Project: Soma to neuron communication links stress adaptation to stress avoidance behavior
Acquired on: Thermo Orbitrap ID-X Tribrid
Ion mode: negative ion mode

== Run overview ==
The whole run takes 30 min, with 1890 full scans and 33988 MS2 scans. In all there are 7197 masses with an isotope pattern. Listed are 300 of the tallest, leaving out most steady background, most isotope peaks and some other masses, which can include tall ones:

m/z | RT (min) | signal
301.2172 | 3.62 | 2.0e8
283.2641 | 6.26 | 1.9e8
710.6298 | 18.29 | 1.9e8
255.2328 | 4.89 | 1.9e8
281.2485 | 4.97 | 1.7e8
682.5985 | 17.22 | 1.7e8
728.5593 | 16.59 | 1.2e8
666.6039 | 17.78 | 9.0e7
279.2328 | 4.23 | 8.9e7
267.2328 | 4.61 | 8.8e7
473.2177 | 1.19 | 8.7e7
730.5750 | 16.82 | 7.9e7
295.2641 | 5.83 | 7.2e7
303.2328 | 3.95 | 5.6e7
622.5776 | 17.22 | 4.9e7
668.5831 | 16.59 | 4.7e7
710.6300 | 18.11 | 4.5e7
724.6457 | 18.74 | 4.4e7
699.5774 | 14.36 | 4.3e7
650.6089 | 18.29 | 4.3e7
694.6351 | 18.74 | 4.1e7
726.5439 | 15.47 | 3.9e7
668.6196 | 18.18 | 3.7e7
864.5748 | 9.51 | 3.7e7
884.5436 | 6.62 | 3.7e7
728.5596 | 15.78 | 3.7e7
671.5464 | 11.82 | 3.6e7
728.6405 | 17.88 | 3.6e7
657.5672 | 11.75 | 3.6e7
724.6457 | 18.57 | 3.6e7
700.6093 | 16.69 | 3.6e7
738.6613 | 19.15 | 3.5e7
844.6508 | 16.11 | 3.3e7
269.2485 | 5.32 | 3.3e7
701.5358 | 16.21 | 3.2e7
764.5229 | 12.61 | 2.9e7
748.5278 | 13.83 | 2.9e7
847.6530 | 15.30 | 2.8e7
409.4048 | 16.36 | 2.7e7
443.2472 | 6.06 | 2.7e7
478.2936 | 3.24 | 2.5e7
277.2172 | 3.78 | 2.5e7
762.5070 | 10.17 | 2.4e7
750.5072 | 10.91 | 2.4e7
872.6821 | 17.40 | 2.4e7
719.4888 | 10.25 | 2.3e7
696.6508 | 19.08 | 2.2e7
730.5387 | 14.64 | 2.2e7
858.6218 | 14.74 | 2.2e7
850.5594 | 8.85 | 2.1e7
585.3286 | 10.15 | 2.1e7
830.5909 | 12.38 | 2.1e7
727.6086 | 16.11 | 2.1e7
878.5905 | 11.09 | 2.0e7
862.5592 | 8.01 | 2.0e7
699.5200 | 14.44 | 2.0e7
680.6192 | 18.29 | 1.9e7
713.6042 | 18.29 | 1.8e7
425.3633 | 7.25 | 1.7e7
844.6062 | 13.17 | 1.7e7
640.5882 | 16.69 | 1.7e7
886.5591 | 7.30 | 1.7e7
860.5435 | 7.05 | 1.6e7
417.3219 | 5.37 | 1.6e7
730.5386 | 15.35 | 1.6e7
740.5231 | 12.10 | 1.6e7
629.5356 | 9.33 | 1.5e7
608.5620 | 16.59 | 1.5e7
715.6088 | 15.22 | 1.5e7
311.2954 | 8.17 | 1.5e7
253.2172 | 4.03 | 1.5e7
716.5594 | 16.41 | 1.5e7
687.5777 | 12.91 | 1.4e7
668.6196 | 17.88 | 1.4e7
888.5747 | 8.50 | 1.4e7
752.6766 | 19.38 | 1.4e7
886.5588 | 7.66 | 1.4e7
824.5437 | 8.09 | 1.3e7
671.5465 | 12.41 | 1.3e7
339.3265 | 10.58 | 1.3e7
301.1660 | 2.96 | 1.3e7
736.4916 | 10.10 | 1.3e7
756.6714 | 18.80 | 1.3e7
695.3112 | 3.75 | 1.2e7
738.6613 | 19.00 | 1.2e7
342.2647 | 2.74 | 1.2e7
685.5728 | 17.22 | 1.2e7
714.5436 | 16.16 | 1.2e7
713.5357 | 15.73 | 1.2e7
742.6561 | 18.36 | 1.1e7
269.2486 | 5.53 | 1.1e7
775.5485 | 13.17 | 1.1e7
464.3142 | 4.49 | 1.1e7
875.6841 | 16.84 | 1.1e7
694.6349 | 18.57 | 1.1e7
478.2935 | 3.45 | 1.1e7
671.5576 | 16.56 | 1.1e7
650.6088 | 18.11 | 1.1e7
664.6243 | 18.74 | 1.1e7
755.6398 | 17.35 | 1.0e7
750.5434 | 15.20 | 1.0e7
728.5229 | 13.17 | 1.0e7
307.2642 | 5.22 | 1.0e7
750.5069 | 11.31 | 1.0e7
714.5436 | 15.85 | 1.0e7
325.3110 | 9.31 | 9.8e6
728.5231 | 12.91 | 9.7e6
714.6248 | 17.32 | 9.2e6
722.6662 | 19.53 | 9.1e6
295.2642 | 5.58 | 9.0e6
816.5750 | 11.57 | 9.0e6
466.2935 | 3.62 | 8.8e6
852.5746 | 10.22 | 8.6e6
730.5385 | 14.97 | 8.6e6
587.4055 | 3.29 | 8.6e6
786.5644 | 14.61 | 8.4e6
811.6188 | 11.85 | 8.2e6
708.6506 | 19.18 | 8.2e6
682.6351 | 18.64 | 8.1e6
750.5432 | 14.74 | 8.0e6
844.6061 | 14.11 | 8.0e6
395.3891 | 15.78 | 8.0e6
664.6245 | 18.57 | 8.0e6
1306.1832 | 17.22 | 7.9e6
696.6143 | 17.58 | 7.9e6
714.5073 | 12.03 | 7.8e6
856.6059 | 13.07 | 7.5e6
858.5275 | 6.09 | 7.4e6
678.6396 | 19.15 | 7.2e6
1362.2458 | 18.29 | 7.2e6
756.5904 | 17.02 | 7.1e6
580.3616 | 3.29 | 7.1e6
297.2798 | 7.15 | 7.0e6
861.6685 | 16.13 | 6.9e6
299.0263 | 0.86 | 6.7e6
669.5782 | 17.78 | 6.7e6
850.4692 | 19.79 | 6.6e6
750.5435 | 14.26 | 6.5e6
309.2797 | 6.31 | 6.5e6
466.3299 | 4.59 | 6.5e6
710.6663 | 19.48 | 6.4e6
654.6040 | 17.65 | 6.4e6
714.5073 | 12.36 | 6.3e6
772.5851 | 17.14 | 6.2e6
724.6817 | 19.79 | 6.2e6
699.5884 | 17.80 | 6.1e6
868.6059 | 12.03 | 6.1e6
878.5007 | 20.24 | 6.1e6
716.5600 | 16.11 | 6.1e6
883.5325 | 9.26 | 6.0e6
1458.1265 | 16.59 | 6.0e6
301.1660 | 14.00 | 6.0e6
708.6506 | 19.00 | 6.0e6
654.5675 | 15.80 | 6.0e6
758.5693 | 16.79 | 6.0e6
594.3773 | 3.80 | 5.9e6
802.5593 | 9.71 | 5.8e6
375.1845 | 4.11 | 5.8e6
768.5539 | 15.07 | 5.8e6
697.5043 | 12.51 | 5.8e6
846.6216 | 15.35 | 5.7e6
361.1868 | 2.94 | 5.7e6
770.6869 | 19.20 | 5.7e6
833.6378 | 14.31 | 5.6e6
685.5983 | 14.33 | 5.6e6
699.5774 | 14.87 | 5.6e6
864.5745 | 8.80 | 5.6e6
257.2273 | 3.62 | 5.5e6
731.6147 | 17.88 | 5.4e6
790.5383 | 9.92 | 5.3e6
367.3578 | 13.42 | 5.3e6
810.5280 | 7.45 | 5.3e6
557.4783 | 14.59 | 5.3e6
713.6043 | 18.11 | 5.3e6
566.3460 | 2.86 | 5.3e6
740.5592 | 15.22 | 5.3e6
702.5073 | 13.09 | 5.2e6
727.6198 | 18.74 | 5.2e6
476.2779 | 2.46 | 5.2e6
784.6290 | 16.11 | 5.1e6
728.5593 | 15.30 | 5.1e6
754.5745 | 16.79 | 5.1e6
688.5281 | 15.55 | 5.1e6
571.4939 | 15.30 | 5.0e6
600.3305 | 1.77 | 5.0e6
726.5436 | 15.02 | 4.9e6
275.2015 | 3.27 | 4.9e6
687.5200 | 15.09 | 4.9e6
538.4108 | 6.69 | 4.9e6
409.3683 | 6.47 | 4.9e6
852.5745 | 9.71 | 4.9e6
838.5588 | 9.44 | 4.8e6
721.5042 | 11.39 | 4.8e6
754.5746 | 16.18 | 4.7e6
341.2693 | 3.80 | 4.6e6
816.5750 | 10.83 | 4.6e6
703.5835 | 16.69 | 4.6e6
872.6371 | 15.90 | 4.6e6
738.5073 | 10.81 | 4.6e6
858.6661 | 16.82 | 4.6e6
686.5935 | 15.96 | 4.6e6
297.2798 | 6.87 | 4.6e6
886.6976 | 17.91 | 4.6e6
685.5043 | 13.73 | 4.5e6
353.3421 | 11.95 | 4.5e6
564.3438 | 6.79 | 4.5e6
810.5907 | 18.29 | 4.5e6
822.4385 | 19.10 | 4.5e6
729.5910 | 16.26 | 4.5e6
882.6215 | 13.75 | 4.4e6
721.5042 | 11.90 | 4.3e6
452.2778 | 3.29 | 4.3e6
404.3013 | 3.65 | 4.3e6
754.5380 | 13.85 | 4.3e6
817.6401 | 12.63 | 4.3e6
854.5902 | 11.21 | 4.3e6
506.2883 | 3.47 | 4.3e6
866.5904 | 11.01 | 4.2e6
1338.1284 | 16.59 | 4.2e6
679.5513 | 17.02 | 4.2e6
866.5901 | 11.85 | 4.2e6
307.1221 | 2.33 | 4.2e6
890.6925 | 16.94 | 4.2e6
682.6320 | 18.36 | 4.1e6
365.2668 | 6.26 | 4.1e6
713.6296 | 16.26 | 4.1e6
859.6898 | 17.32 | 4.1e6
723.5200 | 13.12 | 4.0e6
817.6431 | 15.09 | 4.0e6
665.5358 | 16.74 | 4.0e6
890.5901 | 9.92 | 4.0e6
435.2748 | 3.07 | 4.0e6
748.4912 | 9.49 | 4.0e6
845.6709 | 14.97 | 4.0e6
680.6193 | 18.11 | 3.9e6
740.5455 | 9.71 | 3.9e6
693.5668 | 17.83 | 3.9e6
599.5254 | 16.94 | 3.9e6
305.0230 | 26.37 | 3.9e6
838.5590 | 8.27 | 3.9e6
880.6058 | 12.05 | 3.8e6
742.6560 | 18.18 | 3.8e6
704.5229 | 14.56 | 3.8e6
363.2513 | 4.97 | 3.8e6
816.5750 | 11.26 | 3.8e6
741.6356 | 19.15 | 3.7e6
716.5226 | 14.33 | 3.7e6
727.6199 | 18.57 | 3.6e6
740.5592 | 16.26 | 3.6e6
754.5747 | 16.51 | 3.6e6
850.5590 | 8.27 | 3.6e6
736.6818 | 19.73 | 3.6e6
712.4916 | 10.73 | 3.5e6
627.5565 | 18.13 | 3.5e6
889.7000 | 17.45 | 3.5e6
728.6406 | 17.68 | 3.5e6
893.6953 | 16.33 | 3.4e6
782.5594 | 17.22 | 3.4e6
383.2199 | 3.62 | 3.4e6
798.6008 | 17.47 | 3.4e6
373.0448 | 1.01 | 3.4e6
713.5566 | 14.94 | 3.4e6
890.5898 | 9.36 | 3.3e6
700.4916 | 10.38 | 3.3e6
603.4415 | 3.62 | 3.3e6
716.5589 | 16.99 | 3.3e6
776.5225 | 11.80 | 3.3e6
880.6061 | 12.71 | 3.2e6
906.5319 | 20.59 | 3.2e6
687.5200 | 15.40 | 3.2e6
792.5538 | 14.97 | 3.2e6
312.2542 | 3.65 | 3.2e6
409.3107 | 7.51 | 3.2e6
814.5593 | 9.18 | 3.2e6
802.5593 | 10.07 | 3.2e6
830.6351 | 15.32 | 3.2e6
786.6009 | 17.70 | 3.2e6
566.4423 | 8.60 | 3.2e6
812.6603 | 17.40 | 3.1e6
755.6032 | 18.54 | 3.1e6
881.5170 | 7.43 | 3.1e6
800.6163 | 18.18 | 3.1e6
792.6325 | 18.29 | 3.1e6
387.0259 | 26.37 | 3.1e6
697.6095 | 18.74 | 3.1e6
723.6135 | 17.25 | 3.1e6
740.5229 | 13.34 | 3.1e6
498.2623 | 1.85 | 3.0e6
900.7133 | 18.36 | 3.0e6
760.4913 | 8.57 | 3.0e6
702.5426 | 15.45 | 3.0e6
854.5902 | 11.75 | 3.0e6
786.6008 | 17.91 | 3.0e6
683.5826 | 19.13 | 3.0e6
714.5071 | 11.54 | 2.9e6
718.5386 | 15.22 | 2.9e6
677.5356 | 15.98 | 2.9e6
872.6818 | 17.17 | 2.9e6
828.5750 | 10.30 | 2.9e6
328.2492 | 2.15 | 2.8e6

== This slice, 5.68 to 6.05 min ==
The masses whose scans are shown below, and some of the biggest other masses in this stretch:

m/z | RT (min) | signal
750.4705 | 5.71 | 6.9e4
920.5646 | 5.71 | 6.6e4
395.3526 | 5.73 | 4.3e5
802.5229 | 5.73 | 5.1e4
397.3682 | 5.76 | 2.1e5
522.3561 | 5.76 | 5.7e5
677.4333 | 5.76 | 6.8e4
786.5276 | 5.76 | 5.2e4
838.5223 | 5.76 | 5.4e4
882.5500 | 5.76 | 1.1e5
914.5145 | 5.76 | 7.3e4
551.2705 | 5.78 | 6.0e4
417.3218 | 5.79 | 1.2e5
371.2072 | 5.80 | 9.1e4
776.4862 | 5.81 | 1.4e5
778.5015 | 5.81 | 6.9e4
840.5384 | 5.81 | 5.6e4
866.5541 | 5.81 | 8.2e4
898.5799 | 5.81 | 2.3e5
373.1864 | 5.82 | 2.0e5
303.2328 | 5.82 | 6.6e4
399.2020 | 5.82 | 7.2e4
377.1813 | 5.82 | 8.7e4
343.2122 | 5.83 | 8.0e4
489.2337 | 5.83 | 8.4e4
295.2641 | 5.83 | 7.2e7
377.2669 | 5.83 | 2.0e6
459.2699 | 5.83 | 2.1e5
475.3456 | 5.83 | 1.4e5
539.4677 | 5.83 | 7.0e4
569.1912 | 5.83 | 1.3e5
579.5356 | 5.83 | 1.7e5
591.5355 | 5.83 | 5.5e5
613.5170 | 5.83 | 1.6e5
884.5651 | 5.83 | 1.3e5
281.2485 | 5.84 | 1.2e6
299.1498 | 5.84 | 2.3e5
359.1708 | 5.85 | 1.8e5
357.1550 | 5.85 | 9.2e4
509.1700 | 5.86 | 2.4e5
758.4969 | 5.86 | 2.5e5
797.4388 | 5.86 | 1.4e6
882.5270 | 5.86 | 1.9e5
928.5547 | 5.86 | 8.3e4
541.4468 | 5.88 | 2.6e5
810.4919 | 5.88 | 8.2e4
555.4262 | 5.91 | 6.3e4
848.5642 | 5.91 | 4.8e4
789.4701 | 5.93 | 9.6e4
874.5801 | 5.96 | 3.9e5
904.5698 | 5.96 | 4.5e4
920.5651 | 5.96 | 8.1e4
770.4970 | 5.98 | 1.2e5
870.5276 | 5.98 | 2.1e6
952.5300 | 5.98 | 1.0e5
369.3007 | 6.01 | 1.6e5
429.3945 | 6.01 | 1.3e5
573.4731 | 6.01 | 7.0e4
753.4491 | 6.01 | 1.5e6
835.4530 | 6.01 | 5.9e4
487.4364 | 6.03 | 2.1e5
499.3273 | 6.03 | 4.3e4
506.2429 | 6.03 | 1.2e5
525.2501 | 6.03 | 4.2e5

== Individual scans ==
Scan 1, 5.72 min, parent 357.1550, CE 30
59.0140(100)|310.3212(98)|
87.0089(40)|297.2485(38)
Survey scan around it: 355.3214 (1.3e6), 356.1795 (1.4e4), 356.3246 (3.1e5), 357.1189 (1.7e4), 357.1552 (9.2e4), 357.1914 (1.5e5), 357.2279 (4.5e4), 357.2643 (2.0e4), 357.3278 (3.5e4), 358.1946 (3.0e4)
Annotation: Tentative composition C17H25O8-. This scan alone may not settle the call. (p = 0.83) The spectrum may be mixed.
Peak formulas, by exact mass: 59.0140 = C2H3O2- | 87.0089 = C3H3O3-

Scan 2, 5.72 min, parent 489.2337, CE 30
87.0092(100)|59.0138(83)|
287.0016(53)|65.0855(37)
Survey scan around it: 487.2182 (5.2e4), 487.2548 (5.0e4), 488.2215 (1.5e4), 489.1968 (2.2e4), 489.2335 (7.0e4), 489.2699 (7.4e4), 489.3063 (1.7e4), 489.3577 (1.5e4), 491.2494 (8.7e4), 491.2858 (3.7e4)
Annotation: Tentative composition C23H37O11-. This scan alone may not settle the call. (p = 0.72) The spectrum may be mixed.
Peak formulas, by exact mass: 59.0138 = C2H3O2- | 87.0092 = C3H3O3-

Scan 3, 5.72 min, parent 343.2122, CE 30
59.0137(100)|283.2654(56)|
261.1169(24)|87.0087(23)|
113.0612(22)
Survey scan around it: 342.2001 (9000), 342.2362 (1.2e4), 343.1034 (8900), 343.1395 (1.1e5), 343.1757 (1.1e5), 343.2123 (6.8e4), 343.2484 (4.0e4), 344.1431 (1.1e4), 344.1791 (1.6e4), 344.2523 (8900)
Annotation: Tentative composition C18H31O6-. (p = 0.62) The spectrum may be mixed.
Peak formulas, by exact mass: 59.0137 = C2H3O2- | 87.0087 = C3H3O3- | 113.0612 = C6H9O2-

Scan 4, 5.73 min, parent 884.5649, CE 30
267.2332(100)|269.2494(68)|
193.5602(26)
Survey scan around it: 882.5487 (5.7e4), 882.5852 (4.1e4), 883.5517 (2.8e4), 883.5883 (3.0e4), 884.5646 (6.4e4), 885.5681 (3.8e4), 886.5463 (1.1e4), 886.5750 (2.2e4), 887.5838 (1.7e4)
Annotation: Tentative composition C47H83NO12P-. This ion alone may not settle the call. (p = 0.57).
Peak formulas, by exact mass: 267.2332 = C17H31O2- | 269.2494 = C17H33O2-

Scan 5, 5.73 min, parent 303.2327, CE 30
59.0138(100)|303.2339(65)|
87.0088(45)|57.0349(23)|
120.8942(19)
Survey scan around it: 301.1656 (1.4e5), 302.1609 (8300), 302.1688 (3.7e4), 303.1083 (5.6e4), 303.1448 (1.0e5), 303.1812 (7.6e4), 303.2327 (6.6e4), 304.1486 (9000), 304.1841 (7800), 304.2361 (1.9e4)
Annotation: Tentative composition C20H31O2-. May be an in-source fragment. (p = 0.89) The spectrum may be mixed.
Peak formulas, by exact mass: 57.0349 = C3H5O- | 59.0138 = C2H3O2- | 303.2339 = precursor

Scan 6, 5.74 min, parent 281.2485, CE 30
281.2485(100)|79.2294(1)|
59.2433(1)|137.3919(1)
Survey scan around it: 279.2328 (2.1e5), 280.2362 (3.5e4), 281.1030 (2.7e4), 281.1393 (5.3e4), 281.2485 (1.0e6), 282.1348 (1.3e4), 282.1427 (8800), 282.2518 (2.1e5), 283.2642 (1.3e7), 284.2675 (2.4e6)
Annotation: Tentative composition C18H33O2-. This scan alone may not settle the call.

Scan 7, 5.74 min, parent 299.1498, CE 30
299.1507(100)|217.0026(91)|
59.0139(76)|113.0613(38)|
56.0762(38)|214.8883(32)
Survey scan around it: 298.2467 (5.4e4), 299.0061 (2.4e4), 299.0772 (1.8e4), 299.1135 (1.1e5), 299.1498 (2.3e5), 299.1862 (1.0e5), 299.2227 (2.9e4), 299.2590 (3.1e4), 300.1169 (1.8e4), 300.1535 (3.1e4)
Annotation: The ion is C15H23O6-. This ion alone may not settle the call. The spectrum may be mixed.

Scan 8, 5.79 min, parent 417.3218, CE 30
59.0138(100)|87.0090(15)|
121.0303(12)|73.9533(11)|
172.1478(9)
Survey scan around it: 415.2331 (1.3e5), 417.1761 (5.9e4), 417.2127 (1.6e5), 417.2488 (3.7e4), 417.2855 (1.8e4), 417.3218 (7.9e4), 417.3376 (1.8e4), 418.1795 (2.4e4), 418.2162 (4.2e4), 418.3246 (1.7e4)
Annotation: The ion is C23H45O6-. (p = 0.98).
Peak formulas, by exact mass: 59.0138 = C2H3O2- | 87.0090 = C3H3O3- | 121.0303 = C7H5O2-

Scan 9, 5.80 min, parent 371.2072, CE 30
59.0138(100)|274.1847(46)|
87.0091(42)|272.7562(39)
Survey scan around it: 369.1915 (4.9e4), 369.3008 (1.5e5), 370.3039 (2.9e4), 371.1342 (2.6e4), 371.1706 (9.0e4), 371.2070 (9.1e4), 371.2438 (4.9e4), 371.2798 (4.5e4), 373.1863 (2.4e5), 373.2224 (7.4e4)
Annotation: The ion is C19H31O7-. (p = 0.96).
Peak formulas, by exact mass: 59.0138 = C2H3O2- | 87.0091 = C3H3O3-

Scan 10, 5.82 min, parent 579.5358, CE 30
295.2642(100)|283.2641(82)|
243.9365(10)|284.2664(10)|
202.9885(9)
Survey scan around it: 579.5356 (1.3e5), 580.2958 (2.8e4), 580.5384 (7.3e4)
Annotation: The ion is C37H71O4-. (p = 0.93).
Peak formulas, by exact mass: 283.2641 = C18H35O2- | 295.2642 = C19H35O2-

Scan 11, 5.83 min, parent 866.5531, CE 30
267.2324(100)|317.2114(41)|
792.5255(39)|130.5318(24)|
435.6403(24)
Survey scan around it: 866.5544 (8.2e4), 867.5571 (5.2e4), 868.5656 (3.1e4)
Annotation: Tentative composition C47H81NO11P-.
Peak formulas, by exact mass: 267.2324 = C17H31O2- | 317.2114 = C20H29O3-

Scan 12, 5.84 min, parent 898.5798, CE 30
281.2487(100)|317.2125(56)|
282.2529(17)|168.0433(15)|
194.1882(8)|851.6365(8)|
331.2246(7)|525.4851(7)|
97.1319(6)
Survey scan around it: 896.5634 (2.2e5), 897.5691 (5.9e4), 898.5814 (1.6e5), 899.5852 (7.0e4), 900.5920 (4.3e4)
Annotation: Tentatively the lipid PC 38:5;O2 (C46H82NO10P, [M+CH3COO]-). (p = 0.52).
Peak formulas, by exact mass: 168.0433 = C4H11NO4P- | 281.2487 = C18H33O2- | 317.2125 = C20H29O3-

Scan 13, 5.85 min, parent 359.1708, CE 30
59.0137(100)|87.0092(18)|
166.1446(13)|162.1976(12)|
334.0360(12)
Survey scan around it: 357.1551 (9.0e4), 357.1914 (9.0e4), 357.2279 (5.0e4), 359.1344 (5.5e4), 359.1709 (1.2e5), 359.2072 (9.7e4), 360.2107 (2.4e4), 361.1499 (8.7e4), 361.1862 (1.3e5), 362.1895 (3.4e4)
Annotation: The ion is C17H27O8-. (p = 0.92).
Peak formulas, by exact mass: 59.0137 = C2H3O2- | 87.0092 = C3H3O3-

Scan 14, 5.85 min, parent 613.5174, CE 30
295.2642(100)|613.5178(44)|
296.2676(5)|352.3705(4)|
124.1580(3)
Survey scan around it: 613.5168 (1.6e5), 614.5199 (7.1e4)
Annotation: The ion is C38H70NaO4-. This ion alone may not settle the call. (p = 0.92).
Peak formulas, by exact mass: 295.2642 = C19H35O2- | 613.5178 = precursor

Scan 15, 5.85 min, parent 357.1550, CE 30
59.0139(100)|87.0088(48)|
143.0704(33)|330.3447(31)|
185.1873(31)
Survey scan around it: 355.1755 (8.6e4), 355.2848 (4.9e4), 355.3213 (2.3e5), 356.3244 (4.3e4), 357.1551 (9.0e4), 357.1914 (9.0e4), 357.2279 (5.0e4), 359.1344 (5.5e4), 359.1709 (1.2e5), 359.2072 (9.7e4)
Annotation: Tentative composition C17H25O8-. (p = 0.89) The spectrum may be mixed.
Peak formulas, by exact mass: 59.0139 = C2H3O2- | 87.0088 = C3H3O3- | 143.0704 = C7H11O3-

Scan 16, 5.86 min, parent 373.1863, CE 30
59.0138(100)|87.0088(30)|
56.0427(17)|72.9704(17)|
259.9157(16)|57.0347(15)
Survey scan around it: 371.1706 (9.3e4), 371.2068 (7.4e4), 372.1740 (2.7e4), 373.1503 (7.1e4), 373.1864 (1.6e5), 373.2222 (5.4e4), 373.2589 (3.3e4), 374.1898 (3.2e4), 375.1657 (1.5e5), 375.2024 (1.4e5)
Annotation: The ion is C18H29O8-. (p = 0.98).
Peak formulas, by exact mass: 57.0347 = C3H5O- | 59.0138 = C2H3O2- | 87.0088 = C3H3O3-

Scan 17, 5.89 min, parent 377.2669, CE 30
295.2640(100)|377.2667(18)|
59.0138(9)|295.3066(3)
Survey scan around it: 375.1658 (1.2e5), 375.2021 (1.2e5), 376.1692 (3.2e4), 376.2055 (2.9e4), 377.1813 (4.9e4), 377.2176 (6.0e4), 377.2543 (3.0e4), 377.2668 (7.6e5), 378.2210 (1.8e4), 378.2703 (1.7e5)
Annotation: The ion is C21H38NaO4-. This ion alone may not settle the call. (p = 0.94).
Peak formulas, by exact mass: 59.0138 = C2H3O2- | 295.2640 = C19H35O2- loss of C2H3NaO2 | 377.2667 = precursor

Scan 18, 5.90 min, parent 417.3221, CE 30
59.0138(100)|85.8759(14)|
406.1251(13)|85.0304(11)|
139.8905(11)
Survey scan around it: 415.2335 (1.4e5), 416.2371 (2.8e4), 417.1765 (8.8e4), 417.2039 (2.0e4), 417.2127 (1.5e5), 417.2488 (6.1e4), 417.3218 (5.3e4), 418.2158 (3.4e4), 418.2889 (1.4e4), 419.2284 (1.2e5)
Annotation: The ion is C23H45O6-. This scan alone may not settle the call. (p = 0.95) The spectrum may be mixed.
Peak formulas, by exact mass: 59.0138 = C2H3O2- | 85.0304 = C4H5O2-

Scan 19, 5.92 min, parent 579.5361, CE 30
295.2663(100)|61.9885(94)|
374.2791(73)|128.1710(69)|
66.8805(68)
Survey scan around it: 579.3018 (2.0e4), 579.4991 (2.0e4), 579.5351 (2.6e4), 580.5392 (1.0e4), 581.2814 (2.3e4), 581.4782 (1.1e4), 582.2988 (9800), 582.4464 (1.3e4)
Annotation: Tentative composition C37H71O4-. This scan alone may not settle the call. Some main peaks are unassigned, so the spectrum may be mixed. The spectrum may be mixed.

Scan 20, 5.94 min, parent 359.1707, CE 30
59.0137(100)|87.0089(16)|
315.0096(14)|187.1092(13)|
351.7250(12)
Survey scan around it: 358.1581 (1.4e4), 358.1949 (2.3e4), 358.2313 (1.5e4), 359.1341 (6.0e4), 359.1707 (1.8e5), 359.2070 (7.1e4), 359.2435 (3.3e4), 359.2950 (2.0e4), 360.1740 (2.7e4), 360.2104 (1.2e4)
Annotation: Tentative composition C17H27O8-. (p = 0.89) The spectrum may be mixed.
Peak formulas, by exact mass: 59.0137 = C2H3O2- | 87.0089 = C3H3O3-

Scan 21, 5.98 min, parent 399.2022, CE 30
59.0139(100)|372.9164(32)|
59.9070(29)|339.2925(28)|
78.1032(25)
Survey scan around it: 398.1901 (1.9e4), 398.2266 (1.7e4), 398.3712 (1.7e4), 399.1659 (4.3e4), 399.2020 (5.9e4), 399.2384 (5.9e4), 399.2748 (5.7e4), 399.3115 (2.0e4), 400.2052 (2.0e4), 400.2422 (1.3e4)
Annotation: Tentative composition C20H31O8-. Some main peaks are unassigned, so the spectrum may be mixed. The spectrum may be mixed.

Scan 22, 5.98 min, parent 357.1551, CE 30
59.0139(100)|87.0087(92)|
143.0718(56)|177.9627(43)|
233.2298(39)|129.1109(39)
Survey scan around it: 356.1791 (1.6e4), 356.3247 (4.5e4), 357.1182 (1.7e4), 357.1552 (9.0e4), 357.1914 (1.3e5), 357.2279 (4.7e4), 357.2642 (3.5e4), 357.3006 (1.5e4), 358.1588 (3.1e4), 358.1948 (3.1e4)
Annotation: The ion is C17H25O8-. (p = 0.94).
Peak formulas, by exact mass: 59.0139 = C2H3O2- | 87.0087 = C3H3O3- | 143.0718 = C7H11O3-

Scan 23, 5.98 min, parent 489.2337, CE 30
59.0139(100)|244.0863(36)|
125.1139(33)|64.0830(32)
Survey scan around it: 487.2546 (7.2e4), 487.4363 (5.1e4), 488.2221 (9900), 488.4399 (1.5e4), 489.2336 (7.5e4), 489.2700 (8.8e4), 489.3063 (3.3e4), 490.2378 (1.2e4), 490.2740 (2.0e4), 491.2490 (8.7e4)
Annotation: Tentative composition C23H37O11-. This ion alone may not settle the call. Some main peaks are unassigned, so the spectrum may be mixed. The spectrum may be mixed.

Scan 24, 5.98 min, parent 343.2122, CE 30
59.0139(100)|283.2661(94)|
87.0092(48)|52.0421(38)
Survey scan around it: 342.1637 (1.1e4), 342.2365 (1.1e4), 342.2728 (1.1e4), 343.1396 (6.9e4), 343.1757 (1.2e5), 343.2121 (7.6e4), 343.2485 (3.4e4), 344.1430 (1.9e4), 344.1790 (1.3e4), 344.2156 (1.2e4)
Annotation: The ion is C18H31O6-. (p = 0.92).
Peak formulas, by exact mass: 59.0139 = C2H3O2- | 87.0092 = C3H3O3-

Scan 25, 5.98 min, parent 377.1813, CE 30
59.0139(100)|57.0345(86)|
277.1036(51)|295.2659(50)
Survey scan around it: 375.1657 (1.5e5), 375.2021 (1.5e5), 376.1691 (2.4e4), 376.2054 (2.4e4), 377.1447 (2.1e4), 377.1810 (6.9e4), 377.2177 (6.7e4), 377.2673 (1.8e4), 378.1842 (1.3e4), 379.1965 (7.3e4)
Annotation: Tentative composition C17H29O9-. (p = 0.87) The spectrum may be mixed.
Peak formulas, by exact mass: 57.0345 = C3H5O- | 59.0139 = C2H3O2-

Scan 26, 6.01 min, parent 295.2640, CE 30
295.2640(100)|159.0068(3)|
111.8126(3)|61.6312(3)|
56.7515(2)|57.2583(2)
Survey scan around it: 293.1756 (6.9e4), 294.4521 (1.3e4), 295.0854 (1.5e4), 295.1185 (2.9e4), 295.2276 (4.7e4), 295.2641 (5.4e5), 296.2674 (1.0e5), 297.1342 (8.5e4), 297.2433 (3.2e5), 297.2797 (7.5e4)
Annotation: Tentative composition C19H35O2-. This scan alone may not settle the call.

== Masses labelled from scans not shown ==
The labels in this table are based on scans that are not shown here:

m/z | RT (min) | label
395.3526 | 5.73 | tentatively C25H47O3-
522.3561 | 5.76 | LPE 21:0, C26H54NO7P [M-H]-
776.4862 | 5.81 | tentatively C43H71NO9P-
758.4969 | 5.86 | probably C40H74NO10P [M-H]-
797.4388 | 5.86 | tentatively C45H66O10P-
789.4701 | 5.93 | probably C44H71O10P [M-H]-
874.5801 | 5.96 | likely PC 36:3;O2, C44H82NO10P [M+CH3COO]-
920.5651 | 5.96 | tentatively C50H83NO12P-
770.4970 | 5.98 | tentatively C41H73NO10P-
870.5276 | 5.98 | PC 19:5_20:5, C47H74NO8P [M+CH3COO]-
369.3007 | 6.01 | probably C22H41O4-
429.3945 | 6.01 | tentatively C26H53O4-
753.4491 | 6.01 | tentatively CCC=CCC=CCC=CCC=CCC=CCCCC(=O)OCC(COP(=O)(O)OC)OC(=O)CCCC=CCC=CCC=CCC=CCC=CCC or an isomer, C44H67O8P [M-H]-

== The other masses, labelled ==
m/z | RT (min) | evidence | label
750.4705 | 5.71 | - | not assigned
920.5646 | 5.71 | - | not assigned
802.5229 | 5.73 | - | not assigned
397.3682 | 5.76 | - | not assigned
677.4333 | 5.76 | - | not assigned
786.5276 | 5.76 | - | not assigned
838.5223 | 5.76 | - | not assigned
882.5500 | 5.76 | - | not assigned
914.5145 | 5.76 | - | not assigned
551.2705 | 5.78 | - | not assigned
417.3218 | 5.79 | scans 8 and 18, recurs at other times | C23H45O6- (perhaps background, or a peak's tail)
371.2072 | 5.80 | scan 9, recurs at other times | C19H31O7- (perhaps background, or a peak's tail)
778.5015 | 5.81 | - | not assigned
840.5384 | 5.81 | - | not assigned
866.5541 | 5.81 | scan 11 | tentatively C47H81NO11P-
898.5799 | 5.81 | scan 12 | tentatively PC 38:5;O2, C46H82NO10P [M+CH3COO]-
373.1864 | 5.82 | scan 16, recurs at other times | C18H29O8- (perhaps background, or a peak's tail)
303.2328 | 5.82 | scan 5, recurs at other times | tentatively C20H31O2- (the spectrum may be mixed) (perhaps background, or a peak's tail)
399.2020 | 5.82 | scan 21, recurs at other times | tentatively C20H31O8- (the spectrum may be mixed) (perhaps background, or a peak's tail)
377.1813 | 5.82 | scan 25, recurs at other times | tentatively C17H29O9- (the spectrum may be mixed) (perhaps background, or a peak's tail)
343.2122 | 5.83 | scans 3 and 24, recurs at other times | tentatively C18H31O6- (the spectrum may be mixed) (perhaps background, or a peak's tail)
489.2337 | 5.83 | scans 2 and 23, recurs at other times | tentatively C23H37O11- (the spectrum may be mixed) (perhaps background, or a peak's tail)
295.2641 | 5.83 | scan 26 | tentatively C19H35O2-, which with 377.2669, 591.5355 and 613.5170 fits [M-H]- of C19H36O2
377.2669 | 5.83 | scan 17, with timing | probably [M-H+CH3COONa]- of the molecule that gives 295.2641 (tentatively C19H36O2)
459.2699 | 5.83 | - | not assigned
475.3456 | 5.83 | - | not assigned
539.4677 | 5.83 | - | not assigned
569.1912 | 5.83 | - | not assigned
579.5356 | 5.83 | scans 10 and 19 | C37H71O4-
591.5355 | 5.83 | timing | probably [2M-H]- of the molecule that gives 295.2641 (tentatively C19H36O2)
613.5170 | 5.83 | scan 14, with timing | probably [2M+Na-2H]- of the molecule that gives 295.2641 (tentatively C19H36O2)
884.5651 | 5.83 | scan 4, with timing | probably [M+HCOO]- of the molecule that gives 898.5799 (tentatively PC 38:5;O2)
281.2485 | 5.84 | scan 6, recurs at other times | tentatively C18H33O2- (perhaps background, or a peak's tail)
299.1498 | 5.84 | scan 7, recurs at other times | probably C15H23O6- (the spectrum may be mixed) (perhaps background, or a peak's tail)
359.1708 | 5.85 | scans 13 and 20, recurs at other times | C17H27O8- (perhaps background, or a peak's tail)
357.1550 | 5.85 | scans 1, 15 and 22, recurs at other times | tentatively C17H25O8- (the spectrum may be mixed) (perhaps background, or a peak's tail)
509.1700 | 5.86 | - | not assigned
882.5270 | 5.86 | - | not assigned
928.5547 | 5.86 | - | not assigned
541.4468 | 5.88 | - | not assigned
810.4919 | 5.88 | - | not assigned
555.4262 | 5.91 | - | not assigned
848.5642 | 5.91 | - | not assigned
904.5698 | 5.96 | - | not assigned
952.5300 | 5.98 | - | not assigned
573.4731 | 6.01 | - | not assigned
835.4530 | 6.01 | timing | probably [M-H+CH3COONa]- of the molecule that gives 753.4491 (C44H67O8P)
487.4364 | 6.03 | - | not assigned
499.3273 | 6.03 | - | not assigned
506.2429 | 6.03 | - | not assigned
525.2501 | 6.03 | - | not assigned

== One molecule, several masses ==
- At 5.81 min, 2 masses probably come from one molecule, tentatively PC 38:5;O2 (C46H82NO10P): 898.5799 [M+CH3COO]- and 884.5651 [M+HCOO]-.
- At 5.83 min, 4 masses probably come from one molecule, C19H36O2: 295.2641 [M-H]-, 377.2669 [M-H+CH3COONa]-, 591.5355 [2M-H]- and 613.5170 [2M+Na-2H]-.
- At 6.01 min, 2 masses probably come from one molecule, tentatively CCC=CCC=CCC=CCC=CCC=CCCCC(=O)OCC(COP(=O)(O)OC)OC(=O)CCCC=CCC=CCC=CCC=CCC=CCC or an isomer (C44H67O8P): 753.4491 [M-H]- and 835.4530 [M-H+CH3COONa]-.